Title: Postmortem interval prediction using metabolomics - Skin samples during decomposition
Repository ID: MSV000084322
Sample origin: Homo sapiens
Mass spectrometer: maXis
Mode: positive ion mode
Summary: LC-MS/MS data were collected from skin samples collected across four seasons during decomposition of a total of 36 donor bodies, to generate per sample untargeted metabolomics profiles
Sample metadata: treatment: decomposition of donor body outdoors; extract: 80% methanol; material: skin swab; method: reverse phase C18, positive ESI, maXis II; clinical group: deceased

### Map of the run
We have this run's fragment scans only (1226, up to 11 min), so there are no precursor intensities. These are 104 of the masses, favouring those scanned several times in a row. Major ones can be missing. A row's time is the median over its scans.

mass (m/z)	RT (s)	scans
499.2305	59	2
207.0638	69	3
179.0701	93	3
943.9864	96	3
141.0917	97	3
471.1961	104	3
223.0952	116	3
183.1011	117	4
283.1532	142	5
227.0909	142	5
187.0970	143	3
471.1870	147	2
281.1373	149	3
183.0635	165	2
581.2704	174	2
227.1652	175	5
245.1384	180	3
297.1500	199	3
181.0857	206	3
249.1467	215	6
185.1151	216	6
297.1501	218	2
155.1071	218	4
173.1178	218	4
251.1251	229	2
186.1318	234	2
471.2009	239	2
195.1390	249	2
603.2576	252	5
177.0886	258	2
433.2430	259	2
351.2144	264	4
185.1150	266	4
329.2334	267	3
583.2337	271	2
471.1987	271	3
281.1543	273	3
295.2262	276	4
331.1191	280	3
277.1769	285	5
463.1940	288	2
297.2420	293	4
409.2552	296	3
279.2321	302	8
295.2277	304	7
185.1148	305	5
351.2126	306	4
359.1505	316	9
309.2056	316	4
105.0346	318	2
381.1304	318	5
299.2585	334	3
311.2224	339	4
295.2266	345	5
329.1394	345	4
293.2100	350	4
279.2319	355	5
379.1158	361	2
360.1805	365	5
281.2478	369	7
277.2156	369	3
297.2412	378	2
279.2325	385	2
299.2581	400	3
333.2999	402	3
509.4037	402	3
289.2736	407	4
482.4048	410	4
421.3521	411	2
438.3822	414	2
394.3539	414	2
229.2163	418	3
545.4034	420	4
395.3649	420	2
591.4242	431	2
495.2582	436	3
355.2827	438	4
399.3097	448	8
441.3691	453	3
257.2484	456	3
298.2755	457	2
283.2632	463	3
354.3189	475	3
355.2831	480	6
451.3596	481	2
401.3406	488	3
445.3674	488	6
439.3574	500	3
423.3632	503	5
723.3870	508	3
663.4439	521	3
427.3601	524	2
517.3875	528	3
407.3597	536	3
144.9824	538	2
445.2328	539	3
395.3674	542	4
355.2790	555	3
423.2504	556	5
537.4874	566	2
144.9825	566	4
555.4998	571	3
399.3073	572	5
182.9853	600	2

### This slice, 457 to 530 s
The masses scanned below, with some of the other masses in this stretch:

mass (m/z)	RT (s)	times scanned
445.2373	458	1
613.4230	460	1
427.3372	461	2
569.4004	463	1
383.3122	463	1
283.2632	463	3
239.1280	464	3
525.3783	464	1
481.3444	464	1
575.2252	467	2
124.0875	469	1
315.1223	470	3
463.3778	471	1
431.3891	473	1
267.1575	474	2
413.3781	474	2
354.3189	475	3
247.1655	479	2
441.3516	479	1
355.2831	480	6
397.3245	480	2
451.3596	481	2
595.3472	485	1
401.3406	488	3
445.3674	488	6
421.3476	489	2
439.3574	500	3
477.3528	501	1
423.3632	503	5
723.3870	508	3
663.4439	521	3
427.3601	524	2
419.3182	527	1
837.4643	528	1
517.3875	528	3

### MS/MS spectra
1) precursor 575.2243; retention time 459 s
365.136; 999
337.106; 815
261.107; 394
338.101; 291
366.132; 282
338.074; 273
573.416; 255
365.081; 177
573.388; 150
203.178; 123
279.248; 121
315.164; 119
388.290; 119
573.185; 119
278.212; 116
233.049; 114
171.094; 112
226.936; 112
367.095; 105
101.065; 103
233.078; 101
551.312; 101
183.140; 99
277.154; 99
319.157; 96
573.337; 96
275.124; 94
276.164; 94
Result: Ion C31H36NaO9+, likely [M+Na]+ of C31H36O9; structure open. A better scan would help confirm this.
Annotated peaks: 261.107 C13H18NaO4+; 275.124 C14H20NaO4+; 277.154 C18H22NaO+; 315.164 C12H27O9+; 319.157 C18H23O5+; 365.081 C15H18NaO9+; 367.095 C22H16NaO4+

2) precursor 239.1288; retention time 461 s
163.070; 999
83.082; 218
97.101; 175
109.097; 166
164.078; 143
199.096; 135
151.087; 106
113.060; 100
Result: Ion formula C13H19O4+; adduct and structure open. A better scan would help confirm this. Much of the strong signal is not assigned to this ion.

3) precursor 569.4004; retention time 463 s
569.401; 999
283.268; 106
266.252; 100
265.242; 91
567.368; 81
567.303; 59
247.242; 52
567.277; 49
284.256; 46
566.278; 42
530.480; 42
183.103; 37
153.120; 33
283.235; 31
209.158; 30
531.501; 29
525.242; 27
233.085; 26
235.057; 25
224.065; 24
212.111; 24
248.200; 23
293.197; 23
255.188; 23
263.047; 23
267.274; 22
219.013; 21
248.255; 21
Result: Ion formula C30H58NaO8+; adduct and structure open. Another ion of the same compound would help confirm this.

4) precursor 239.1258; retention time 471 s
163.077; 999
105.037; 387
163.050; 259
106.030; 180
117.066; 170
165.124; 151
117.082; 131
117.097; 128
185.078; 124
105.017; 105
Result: Ion formula C13H19O4+; adduct and structure open. A better scan would help confirm this. Much of the strong signal is not assigned to this ion.

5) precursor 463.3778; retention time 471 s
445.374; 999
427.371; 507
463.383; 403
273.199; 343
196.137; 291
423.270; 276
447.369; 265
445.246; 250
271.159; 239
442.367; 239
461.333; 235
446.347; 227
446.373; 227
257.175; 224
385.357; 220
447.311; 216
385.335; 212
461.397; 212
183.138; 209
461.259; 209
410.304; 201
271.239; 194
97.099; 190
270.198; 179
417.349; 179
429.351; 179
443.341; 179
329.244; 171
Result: Best ion formula, uncertain: C29H51O4+. A better scan would help confirm this. Much of the strong signal is not assigned to this ion.

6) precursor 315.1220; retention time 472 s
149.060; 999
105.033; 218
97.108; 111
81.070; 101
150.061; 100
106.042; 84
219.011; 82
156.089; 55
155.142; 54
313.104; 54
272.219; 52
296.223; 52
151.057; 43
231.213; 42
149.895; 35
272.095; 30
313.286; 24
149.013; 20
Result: Likely Diethylene glycol dibenzoate, O=C(OCCOCCOC(=O)c1ccccc1)c1ccccc1 (C18H18O5, [M+H]+).
Annotated peaks: 81.070 C6H9+; 105.033 C7H5O+ benzoyl; 149.060 C9H9O2+ (piece *CCOC(=O)c1ccccc1)
Ranked candidates for C18H18O5 [M+H]+: 81% Diethylene glycol dibenzoate, O=C(OCCOCCOC(=O)c1ccccc1)c1ccccc1; 19% other

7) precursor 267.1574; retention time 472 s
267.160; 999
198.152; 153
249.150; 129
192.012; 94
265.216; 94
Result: Ion formula C13H24NaO4+; adduct and structure open. A better scan would help confirm this.

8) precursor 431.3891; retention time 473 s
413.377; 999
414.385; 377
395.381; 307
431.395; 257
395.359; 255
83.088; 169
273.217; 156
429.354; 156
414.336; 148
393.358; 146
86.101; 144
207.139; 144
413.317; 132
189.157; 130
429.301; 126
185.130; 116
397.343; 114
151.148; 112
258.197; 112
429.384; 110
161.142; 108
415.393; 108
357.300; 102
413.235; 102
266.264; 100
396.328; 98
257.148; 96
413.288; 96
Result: Best ion formula, uncertain: C29H51O2+.

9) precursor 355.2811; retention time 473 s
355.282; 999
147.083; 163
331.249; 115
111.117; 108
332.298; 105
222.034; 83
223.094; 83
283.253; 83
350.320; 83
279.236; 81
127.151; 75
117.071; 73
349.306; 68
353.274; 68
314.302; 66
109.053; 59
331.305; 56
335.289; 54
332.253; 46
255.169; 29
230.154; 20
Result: Best ion formula, uncertain: C21H39O4+. A better scan would help confirm this.

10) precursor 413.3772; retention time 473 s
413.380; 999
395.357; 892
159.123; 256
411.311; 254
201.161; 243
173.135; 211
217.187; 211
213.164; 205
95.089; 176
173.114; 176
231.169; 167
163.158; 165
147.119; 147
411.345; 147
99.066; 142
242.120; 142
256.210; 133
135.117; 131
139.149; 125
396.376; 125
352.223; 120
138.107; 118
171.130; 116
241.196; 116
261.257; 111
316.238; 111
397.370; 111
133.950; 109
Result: Ion formula C29H49O+; adduct and structure open. A better scan would help confirm this. Much of the strong signal is not assigned to this ion.

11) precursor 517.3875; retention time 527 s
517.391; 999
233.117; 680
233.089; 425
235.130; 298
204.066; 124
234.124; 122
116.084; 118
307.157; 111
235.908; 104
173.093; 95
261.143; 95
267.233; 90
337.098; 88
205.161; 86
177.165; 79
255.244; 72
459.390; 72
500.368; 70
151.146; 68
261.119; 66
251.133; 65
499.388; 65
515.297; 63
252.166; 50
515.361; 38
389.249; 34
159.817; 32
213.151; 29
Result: Ion C30H54NaO5+, likely [M+Na]+ of C30H54O5; structure open. A better scan would help confirm this.
Annotated peaks: 173.093 C10H14NaO+; 177.165 C13H21+; 235.130 C12H20NaO3+; 267.233 C17H31O2+; 517.391 C30H54NaO5+ (precursor)

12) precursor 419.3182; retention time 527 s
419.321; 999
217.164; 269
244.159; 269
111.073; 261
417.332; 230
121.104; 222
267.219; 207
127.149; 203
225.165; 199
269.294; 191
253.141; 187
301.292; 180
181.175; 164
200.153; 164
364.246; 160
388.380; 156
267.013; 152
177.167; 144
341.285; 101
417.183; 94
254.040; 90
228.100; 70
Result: Best ion formula, uncertain: C26H43O4+. A better scan would help confirm this. Much of the strong signal is not assigned to this ion.

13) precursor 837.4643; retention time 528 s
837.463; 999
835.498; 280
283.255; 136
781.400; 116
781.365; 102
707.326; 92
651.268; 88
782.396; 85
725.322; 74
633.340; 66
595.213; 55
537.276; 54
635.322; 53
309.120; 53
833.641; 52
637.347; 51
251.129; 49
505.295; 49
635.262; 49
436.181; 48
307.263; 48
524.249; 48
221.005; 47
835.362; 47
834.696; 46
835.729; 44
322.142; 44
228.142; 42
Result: Mass differences fit C4H8 to 781.400. No confident formula. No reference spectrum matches.

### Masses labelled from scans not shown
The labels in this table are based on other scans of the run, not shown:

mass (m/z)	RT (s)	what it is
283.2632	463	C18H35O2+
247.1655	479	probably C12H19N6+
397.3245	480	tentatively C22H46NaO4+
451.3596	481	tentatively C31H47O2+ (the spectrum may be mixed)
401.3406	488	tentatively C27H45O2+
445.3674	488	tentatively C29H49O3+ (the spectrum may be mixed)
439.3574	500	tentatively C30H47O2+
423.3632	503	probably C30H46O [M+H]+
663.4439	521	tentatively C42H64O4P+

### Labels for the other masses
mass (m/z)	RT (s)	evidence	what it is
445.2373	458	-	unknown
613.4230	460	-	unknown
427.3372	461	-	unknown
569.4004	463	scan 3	probably C30H58NaO8+
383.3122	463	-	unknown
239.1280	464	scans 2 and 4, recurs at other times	probably C13H19O4+ (the spectrum may be mixed) (perhaps background, or a peak's tail)
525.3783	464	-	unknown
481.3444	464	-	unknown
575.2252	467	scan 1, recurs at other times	probably C31H36O9 [M+Na]+ (perhaps background, or a peak's tail)
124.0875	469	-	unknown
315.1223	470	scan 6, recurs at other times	likely Diethylene glycol dibenzoate, C18H18O5 [M+H]+, usually a lab contaminant (perhaps background, or a peak's tail)
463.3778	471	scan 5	tentatively C29H51O4+ (the spectrum may be mixed)
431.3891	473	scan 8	tentatively C29H51O2+
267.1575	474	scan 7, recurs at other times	probably C13H24NaO4+ (perhaps background, or a peak's tail)
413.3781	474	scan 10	probably C29H49O+ (the spectrum may be mixed)
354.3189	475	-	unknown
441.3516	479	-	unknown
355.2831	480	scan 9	tentatively C21H39O4+
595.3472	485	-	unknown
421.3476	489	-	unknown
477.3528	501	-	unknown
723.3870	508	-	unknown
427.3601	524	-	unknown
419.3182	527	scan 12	tentatively C26H43O4+ (the spectrum may be mixed)
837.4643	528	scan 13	unknown
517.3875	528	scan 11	probably C30H54O5 [M+Na]+